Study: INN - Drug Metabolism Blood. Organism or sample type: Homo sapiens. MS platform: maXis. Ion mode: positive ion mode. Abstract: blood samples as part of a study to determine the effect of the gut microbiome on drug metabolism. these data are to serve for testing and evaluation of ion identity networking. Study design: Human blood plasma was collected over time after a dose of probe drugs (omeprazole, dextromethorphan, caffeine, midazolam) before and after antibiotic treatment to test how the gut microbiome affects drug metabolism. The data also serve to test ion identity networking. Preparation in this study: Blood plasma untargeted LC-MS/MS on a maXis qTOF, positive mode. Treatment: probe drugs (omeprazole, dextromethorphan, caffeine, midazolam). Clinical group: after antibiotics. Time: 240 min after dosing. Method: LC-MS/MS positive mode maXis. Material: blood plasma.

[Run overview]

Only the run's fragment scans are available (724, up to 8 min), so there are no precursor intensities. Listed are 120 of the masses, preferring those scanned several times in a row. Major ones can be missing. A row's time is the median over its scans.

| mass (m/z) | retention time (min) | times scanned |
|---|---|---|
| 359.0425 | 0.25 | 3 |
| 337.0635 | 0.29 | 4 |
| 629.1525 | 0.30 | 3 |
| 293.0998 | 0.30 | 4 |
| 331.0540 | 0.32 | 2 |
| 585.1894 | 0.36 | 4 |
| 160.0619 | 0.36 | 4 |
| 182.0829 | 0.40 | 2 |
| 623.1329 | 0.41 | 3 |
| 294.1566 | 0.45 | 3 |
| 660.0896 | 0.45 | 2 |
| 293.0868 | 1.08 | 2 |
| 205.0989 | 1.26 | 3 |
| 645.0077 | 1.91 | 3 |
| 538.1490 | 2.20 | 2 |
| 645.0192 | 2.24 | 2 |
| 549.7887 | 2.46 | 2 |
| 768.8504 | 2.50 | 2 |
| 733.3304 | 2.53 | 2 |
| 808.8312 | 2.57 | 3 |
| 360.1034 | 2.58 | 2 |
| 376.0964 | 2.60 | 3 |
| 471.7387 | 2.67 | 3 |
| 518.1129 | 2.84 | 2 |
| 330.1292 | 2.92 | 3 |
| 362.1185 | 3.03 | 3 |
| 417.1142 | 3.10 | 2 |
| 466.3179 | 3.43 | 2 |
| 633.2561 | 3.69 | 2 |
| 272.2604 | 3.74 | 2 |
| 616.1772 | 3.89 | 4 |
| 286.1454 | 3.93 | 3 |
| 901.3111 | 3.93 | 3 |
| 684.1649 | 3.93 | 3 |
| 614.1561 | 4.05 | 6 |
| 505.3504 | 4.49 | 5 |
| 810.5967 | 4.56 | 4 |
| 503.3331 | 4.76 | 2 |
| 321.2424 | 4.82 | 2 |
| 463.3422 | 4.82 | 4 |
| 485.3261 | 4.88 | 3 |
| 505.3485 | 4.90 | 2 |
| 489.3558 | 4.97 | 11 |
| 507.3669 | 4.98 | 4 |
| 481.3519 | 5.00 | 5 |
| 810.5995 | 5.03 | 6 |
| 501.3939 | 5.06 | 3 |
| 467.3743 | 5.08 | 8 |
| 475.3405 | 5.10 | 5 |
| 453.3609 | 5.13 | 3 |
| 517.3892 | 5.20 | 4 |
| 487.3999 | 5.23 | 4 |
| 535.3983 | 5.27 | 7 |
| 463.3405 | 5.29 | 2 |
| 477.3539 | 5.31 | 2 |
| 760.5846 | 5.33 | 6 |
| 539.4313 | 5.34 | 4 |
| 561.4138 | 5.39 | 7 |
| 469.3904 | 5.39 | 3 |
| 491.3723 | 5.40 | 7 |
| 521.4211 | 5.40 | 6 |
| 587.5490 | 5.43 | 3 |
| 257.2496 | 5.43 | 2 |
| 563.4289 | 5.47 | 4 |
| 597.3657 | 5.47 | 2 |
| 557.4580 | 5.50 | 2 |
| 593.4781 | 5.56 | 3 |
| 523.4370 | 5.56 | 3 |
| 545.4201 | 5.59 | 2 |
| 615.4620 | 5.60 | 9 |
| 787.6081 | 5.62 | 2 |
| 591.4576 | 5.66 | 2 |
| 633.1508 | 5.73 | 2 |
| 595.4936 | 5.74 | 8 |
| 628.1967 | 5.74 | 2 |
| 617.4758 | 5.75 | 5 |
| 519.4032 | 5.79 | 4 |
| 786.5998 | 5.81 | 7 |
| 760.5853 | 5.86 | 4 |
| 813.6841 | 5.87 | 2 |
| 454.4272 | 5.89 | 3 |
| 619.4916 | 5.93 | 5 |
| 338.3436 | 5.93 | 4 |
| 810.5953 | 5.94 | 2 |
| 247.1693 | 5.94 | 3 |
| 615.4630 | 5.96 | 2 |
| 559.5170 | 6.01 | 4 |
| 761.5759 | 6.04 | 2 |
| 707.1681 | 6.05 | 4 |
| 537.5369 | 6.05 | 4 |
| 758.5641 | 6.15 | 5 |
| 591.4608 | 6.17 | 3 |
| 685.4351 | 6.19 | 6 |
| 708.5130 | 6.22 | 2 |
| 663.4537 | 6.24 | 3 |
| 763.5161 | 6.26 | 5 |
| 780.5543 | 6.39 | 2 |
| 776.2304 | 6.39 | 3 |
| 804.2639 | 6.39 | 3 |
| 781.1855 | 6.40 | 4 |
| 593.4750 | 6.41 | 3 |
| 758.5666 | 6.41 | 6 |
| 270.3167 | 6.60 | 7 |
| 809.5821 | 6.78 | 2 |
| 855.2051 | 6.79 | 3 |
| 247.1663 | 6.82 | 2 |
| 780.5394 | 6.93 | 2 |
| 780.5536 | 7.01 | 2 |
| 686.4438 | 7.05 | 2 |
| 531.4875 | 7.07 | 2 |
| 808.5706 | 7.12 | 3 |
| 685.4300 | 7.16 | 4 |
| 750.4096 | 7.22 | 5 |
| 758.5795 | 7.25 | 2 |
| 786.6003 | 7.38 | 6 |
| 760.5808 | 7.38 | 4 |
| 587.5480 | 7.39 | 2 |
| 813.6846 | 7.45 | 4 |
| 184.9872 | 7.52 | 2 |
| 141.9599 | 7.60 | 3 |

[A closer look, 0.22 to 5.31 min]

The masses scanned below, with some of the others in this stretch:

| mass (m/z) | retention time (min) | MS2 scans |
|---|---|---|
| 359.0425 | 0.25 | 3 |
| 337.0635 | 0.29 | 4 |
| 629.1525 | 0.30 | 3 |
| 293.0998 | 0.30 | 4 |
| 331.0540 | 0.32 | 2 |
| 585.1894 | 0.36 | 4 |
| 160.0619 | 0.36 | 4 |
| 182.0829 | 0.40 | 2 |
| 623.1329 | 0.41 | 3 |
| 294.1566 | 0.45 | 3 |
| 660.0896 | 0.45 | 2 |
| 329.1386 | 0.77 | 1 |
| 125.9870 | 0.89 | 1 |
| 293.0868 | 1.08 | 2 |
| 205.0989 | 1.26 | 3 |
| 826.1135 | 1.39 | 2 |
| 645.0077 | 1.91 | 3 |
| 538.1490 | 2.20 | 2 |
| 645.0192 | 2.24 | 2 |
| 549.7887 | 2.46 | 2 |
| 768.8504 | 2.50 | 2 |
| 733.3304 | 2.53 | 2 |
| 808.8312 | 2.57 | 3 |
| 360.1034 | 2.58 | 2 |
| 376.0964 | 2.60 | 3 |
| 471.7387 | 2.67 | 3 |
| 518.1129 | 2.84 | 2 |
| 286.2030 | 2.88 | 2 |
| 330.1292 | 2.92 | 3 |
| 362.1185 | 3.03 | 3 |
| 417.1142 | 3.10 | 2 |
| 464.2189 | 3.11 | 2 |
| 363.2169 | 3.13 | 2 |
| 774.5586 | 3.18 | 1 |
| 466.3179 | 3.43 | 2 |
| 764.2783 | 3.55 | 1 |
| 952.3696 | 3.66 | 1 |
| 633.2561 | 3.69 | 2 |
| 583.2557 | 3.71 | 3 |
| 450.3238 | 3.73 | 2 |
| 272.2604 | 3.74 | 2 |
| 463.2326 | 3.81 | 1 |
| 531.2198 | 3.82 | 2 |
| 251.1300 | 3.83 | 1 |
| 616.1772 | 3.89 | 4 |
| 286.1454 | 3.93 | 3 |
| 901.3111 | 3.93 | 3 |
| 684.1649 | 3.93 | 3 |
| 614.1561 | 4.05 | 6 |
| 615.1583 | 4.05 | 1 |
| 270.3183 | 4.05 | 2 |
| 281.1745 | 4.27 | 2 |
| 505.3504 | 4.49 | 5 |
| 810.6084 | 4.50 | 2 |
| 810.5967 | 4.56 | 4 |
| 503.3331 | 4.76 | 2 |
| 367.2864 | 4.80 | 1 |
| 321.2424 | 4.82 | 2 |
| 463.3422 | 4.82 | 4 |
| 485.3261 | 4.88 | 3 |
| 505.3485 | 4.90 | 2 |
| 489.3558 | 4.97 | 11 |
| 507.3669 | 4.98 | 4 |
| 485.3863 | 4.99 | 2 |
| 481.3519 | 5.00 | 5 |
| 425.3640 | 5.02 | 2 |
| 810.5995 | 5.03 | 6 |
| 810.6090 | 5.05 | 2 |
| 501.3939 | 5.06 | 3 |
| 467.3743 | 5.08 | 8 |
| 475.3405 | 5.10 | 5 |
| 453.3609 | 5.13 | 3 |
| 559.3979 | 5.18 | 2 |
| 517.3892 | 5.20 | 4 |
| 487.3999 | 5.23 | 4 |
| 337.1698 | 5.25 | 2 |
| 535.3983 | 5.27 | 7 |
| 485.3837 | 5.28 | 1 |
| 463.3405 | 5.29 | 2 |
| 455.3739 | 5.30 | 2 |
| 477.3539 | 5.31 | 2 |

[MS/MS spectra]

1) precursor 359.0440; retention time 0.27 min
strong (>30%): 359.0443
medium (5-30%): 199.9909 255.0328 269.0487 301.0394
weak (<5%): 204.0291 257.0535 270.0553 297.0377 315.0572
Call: Candidate ion formulas, none certain: C15H11N4O5S+, score 0.12.

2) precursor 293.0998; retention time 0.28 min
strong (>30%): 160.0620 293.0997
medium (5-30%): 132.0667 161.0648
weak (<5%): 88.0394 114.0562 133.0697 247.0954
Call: [M+H]+ of EDTA (C10H16N2O8); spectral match. O=C(O)CN(CCN(CC(=O)O)CC(=O)O)CC(=O)O. Compound class: Organic acids and derivatives > Carboxylic acids and derivatives.
Peaks:
  m/z 88.0394 C3H6NO2+
  m/z 114.0562 C5H8NO2+
  m/z 132.0667 C5H10NO3+
  m/z 160.0620 C6H10NO4+ from *CCN(CC(=O)O)CC(=O)O
  m/z 247.0954 C9H15N2O6+
  m/z 293.0997 C10H17N2O8+ precursor

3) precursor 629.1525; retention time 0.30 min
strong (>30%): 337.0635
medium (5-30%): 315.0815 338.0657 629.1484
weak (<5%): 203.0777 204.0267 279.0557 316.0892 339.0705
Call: Candidate ion formulas, none certain: C30H29O15+, score 0.27.

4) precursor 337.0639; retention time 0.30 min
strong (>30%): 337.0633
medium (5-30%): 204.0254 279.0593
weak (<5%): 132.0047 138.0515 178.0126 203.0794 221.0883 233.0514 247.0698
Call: Elutes with scan 2, and the two masses fit one molecule, C10H16N2O8, as [M+H]+ there and [M+2Na-H]+ here. Without that clue: Candidate ion formulas, none certain: C12H14N2NaO8+, score 0.32.

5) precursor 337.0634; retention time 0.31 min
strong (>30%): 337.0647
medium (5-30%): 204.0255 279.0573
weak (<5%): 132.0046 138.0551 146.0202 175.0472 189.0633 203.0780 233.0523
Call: Comes out with scan 2, and together they fit one molecule, C10H16N2O8, as [M+H]+ there and [M+2Na-H]+ here. Going by this scan only: Candidate ion formulas, none certain: C12H14N2NaO8+, score 0.11.

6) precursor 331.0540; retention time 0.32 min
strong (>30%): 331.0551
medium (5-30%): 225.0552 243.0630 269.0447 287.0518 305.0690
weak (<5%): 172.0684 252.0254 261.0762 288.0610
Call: Elutes with scan 2, and together they fit one molecule, C10H16N2O8, as [M+H]+ there and [M+K]+ here. So this ion is probably C10H16KN2O8+.

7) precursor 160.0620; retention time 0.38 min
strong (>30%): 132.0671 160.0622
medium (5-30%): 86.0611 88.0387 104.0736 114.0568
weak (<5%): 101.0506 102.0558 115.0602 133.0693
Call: Likely formula C6H9NO4 ([M+H]+, ion C6H10NO4+). (p = 0.72).
Peaks:
  m/z 86.0611 C4H8NO+
  m/z 88.0387 C3H6NO2+
  m/z 114.0568 C5H8NO2+
  m/z 132.0671 C5H10NO3+
  m/z 160.0622 C6H10NO4+ precursor
Candidates, with the chance of each:
  2-(2-oxomorpholin-4-yl)acetic acid, O=C(O)CN1CCOC(=O)C1 as [M+H]+ (0.11)
  N-(2-hydroxyethyl)iminodiacetic acid, O=C(O)CN(CCO)CC(=O)O as [M+H-H2O]+ (0.07)
  not listed (0.82)

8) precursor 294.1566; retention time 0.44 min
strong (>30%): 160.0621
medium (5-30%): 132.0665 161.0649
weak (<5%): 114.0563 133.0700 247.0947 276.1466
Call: Likely formula C12H23NO7 ([M+H]+, ion C12H24NO7+). (p = 0.77). Likely class: Carboxylic acids and derivatives.
Peaks:
  m/z 132.0665 C5H10NO3+
  m/z 160.0621 C6H10NO4+

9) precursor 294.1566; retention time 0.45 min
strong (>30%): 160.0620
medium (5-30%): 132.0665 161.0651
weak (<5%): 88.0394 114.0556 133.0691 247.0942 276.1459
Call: Likely formula C12H23NO7 ([M+H]+, ion C12H24NO7+). (p = 0.77). Likely class: Carboxylic acids and derivatives.
Peaks:
  m/z 132.0665 C5H10NO3+
  m/z 160.0620 C6H10NO4+

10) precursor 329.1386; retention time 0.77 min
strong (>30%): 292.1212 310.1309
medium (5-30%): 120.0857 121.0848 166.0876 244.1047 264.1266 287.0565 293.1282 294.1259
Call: Best ion formula, uncertain: C15H22NO7+. The selected precursor is its M+1 isotope peak. (p = 0.57)

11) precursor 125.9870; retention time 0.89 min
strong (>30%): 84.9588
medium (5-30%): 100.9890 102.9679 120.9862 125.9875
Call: Likely inorganic or metal-containing ion. (p = 0.80)

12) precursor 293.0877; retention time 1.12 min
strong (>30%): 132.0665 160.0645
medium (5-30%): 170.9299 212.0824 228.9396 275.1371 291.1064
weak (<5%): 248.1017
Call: Candidate ion formulas, none certain: C12H13N4O5+, score 0.22.

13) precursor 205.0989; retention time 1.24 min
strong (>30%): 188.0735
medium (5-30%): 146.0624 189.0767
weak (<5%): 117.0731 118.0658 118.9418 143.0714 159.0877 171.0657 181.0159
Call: Ion formula C11H13N2O2+; adduct and structure open. A better scan would help confirm this.

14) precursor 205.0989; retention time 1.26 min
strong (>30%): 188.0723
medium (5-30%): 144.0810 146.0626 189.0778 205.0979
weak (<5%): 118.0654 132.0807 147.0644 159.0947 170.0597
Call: [M+H]+ of C11H12N2O2, probably Tryptophan, NC(Cc1c[nH]c2ccccc12)C(=O)O. (p = 0.84).
Peaks:
  m/z 144.0810 C10H10N+
  m/z 188.0723 C11H10NO2+
  m/z 205.0979 C11H13N2O2+ precursor
Candidates for C11H12N2O2 [M+H]+, with the chance of each:
  Tryptophan, NC(Cc1c[nH]c2ccccc12)C(=O)O (0.84)
  not listed (0.16)

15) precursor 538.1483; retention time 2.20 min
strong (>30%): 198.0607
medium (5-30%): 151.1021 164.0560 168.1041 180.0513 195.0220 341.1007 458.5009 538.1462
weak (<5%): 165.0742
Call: Best ion formula, uncertain: C23H28N3O10S+. (p = 0.58).
Peaks:
  m/z 164.0560 C5H10NO5+
  m/z 180.0513 C5H10NO6+
  m/z 538.1462 C23H28N3O10S+ precursor

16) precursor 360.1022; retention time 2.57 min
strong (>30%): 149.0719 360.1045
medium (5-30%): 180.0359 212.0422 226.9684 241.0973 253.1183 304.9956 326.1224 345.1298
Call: Tentatively Omeprazole sulfide 5-carboxylic acid, COc1ccc2nc(SCc3ncc(C(=O)O)c(OC)c3C)[nH]c2c1 (C17H17N3O4S, [M+H]+). (p = 0.61). Likely class: Benzimidazoles. A better scan would help confirm this.
Peaks:
  m/z 149.0719 C8H9N2O+
  m/z 241.0973 C14H13N2O2+
  m/z 360.1045 C17H18N3O4S+ precursor
Candidates for C17H17N3O4S [M+H]+, with the chance of each:
  Omeprazole sulfide 5-carboxylic acid, COc1ccc2nc(SCc3ncc(C(=O)O)c(OC)c3C)[nH]c2c1 (0.61)
  COC(=O)c1cnc(CSc2nc3ccc(OC)cc3[nH]2)cc1OC (in silico) (0.05)
  not listed (0.34)

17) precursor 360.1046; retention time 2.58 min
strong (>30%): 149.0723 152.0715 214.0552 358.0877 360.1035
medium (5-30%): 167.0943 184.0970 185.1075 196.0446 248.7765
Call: Tentatively Omeprazole sulfide 5-carboxylic acid, COc1ccc2nc(SCc3ncc(C(=O)O)c(OC)c3C)[nH]c2c1 (C17H17N3O4S, [M+H]+). (p = 0.58). Likely class: Benzimidazoles. A better scan would help confirm this.
Peaks:
  m/z 149.0723 C8H9N2O+
  m/z 152.0715 C8H10NO2+
  m/z 184.0970 C9H14NO3+
  m/z 185.1075 C12H13N2+
  m/z 196.0446 C9H10NO2S+
  m/z 214.0552 C9H12NO3S+
  m/z 360.1035 C17H18N3O4S+ precursor
Candidates for C17H17N3O4S [M+H]+, with the chance of each:
  Omeprazole sulfide 5-carboxylic acid, COc1ccc2nc(SCc3ncc(C(=O)O)c(OC)c3C)[nH]c2c1 (0.58)
  COC(=O)c1cnc(CSc2nc3ccc(OC)cc3[nH]2)cc1OC (in silico) (0.04)
  not listed (0.38)

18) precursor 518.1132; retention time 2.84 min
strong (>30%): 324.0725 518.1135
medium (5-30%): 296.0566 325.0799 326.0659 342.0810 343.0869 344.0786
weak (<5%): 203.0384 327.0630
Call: [M+H]+ of C24H21ClFN3O7; a weak lead is 1-hydroxymidazolam beta-glucuronide, O=C(O)C1OC(OCc2ncc3n2-c2ccc(Cl)cc2C(c2ccccc2F)=NC3)C(O)C(O)C1O or something close to it. (p = 0.63). Likely class: Benzodiazepines.
Peaks:
  m/z 342.0810 C18H14ClFN3O+
  m/z 518.1135 C24H22ClFN3O7+ precursor

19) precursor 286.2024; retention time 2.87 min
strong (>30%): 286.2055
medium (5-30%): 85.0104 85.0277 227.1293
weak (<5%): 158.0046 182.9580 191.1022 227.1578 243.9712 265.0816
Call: Mass differences fit C3H9N to 227.1293.

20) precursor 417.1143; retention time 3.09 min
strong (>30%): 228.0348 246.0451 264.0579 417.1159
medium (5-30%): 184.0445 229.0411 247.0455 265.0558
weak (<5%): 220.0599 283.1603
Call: Candidate ion formulas, none certain: C16H21N2O11+, score 0.11.

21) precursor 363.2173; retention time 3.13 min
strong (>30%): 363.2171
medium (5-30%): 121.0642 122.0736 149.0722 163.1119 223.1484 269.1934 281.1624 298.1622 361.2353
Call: Best ion formula, uncertain: C21H31O5+. A better scan would help confirm this.

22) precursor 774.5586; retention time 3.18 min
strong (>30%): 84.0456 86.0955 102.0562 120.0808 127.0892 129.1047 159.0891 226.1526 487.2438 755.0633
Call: By mass alone: 102.0562 C4H8NO2+, 86.0955 C5H12N+, 84.0456 C4H6NO+. Commonly read as 86.0955 (leucine or isoleucine immonium), 84.0456 (glutamate or glutamine fragment), though other structures fit.

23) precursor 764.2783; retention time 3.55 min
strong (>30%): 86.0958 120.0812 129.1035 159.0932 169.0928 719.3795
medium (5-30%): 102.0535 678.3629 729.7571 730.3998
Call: By mass alone: 102.0535 C4H8NO2+, 86.0958 C5H12N+. Commonly read as 86.0958 (leucine or isoleucine immonium), though other structures fit.

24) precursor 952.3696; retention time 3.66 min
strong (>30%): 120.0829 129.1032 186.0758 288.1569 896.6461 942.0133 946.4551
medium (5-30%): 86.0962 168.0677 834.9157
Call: By mass alone: 86.0962 C5H12N+. Commonly read as 86.0962 (leucine or isoleucine immonium), though other structures fit.

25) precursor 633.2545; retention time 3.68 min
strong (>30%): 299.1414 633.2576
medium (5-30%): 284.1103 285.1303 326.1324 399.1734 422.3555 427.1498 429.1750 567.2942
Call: Candidate ion formulas, none certain: C31H46NaO8S2+, score 0.09.

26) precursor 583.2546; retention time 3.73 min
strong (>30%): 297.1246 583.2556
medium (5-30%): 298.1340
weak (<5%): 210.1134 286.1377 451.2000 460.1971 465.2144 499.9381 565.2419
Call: Likely formula C33H34N4O6 ([M+H]+, ion C33H35N4O6+). (p = 0.80).
Peaks:
  m/z 210.1134 C11H16NO3+
  m/z 286.1377 C12H20N3O5+
  m/z 298.1340 C20H16N3+
  m/z 460.1971 C30H26N3O2+
  m/z 565.2419 C33H33N4O5+
  m/z 583.2556 C33H35N4O6+ precursor
Candidates for C33H34N4O6 [M+H]+, with the chance of each:
  C=CC1=C(C)C(=O)NC1=Cc1[nH]c(Cc2[nH]c3c(c2CCC(=O)O)C(C)C2=C(C=C)C(=O)NC2=C3)c(CCC(=O)O)c1C (0.05)
  COc1cn2c(c(Cc3c4n(cc(OC)c3=O)-c3c(ccnc3CC(C)C)C4O)c1=O)C(=O)c1ccnc(CC(C)C)c1-2 (in silico) (0.05)
  not listed (0.90)

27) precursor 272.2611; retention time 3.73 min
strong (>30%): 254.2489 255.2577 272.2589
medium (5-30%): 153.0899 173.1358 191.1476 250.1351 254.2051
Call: Ion formula C16H34NO2+; adduct and structure open. A better scan would help confirm this. (p = 0.95).
Peaks:
  m/z 254.2489 C16H32NO+
  m/z 272.2589 C16H34NO2+ precursor
Candidates for C16H33NO2 [M+H]+, with the chance of each:
  3-dehydrohexadecasphinganine, CCCCCCCCCCCCCC(=O)C(N)CO (0.14)
  not listed (0.86)

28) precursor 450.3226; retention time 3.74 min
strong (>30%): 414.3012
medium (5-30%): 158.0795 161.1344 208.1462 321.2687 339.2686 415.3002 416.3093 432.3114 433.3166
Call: Likely formula C26H43NO5 ([M+H]+, ion C26H44NO5+). (p = 0.92). Likely class: Steroids and steroid derivatives.
Peaks:
  m/z 158.0795 C7H12NO3+
  m/z 161.1344 C12H17+
  m/z 339.2686 C24H35O+
  m/z 414.3012 C26H40NO3+
  m/z 432.3114 C26H42NO4+

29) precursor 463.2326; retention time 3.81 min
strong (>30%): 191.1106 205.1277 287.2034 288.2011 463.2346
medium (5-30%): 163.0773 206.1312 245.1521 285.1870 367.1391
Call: Best ion formula, uncertain: C25H35O8+. A better scan would help confirm this. (p = 0.77).
Peaks:
  m/z 163.0773 C10H11O2+
  m/z 245.1521 C16H21O2+
  m/z 285.1870 C19H25O2+
  m/z 287.2034 C19H27O2+
  m/z 367.1391 C18H23O8+
  m/z 463.2346 C25H35O8+ precursor

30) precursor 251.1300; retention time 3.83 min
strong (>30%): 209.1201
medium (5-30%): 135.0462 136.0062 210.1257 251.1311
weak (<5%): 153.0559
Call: Ion formula C14H19O4+; adduct and structure open. A better scan would help confirm this. Much of the strong signal is not assigned to this ion.

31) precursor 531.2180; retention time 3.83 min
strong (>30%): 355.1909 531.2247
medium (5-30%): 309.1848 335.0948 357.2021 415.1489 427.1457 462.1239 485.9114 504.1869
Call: Ion formula C26H36NaO10+; adduct and structure open. A better scan would help confirm this.

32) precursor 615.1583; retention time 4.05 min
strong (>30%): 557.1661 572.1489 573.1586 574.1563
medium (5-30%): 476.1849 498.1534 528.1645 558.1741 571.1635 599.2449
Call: Mass differences fit HNCO to 572.1489, CO2 to 571.1635.

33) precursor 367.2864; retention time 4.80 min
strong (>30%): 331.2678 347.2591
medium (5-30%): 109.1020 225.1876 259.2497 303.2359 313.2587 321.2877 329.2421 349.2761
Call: Best ion formula, uncertain: C22H39O4+.

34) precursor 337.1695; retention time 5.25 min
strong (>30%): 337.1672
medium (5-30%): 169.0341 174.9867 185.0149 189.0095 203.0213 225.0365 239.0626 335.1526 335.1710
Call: No confident match or formula.

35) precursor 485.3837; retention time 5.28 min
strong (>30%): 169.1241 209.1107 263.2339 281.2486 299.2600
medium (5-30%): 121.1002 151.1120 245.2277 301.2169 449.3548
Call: By mass alone: 169.1241 C10H17O2+.

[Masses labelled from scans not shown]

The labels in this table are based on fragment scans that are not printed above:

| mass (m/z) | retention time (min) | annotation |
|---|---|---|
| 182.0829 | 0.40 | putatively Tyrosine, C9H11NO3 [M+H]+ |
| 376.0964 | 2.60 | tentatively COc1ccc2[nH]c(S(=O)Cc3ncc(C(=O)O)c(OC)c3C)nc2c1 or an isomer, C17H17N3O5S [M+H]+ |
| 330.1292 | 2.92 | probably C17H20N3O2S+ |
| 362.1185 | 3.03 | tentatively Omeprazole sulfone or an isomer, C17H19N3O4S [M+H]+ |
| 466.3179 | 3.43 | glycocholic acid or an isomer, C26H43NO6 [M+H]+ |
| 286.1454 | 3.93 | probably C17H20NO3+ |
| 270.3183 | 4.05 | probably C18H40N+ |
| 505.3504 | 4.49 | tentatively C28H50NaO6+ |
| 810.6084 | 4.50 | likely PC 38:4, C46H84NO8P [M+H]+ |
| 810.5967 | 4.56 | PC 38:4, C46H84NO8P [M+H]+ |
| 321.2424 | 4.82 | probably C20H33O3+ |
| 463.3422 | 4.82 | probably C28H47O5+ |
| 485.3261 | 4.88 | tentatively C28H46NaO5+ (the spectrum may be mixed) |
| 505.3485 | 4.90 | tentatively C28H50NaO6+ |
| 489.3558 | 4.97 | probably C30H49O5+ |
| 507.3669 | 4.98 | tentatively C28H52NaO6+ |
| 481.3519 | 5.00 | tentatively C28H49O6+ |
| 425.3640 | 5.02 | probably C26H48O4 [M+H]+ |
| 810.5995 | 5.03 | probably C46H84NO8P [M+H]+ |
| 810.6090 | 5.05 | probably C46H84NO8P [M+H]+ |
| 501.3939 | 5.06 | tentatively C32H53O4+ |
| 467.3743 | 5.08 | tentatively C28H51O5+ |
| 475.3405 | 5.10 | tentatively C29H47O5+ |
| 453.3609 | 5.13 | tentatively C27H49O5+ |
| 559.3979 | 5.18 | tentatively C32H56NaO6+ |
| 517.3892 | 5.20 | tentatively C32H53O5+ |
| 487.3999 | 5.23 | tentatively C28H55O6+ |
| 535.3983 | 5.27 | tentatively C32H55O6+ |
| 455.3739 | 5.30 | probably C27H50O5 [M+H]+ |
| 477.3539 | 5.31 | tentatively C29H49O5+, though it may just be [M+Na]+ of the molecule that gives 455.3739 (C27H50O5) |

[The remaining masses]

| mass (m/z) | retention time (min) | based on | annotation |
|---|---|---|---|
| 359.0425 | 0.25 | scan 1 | unknown |
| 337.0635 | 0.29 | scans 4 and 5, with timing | probably [M+2Na-H]+ of the molecule that gives 293.0998 (putatively EDTA), usually a lab contaminant |
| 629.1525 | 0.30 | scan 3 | unknown |
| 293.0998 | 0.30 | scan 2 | putatively EDTA, C10H16N2O8 [M+H]+, usually a lab contaminant |
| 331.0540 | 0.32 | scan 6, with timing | probably [M+K]+ of the molecule that gives 293.0998 (putatively EDTA), usually a lab contaminant |
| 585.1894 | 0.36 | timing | probably [2M+H]+ of the molecule that gives 293.0998 (putatively EDTA), usually a lab contaminant |
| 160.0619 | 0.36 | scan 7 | probably C6H9NO4 [M+H]+ |
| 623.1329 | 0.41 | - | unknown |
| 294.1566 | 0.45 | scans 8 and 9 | probably C12H23NO7 [M+H]+ |
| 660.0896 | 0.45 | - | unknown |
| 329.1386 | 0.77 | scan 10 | perhaps an isotope peak of C15H22NO7+ |
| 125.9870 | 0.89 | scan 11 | probably an inorganic or metal-containing ion |
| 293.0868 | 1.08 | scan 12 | unknown |
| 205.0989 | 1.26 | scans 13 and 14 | likely Tryptophan, C11H12N2O2 [M+H]+ |
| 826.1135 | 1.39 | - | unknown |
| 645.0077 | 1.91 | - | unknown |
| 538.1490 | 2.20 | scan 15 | tentatively C23H28N3O10S+ |
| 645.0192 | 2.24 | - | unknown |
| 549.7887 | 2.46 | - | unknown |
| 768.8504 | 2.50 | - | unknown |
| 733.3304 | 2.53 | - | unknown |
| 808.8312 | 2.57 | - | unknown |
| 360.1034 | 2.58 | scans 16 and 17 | tentatively Omeprazole sulfide 5-carboxylic acid, C17H17N3O4S [M+H]+ |
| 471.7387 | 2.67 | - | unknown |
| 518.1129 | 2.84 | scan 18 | tentatively 1-hydroxymidazolam beta-glucuronide or an isomer, C24H21ClFN3O7 [M+H]+ |
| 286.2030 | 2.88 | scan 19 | unknown |
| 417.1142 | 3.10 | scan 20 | unknown |
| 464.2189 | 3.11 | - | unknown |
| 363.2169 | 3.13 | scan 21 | tentatively C21H31O5+ |
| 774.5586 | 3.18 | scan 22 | unknown |
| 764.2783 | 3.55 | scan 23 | unknown |
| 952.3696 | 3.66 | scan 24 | unknown |
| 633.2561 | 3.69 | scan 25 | unknown |
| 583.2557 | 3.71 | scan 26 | probably C33H34N4O6 [M+H]+ |
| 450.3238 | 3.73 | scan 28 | probably C26H43NO5 [M+H]+ |
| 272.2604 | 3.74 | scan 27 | probably C16H34NO2+ |
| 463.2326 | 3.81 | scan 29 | tentatively C25H35O8+ |
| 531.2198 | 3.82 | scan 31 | probably C26H36NaO10+ |
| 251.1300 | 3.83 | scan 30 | probably C14H19O4+ (the spectrum may be mixed) |
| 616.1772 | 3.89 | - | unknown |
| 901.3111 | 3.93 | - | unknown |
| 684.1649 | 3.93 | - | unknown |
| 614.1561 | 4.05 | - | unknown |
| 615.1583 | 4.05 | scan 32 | unknown |
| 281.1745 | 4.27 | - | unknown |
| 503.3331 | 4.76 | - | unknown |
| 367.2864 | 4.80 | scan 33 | tentatively C22H39O4+ |
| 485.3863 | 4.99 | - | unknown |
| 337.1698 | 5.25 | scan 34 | unknown |
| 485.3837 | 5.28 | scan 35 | unknown |
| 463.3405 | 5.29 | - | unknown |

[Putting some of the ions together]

- At 0.30 min, 4 masses probably come from one molecule, putatively EDTA (C10H16N2O8), usually a lab contaminant: 293.0998 [M+H]+, 331.0540 [M+K]+, 337.0635 [M+2Na-H]+ and 585.1894 [2M+H]+.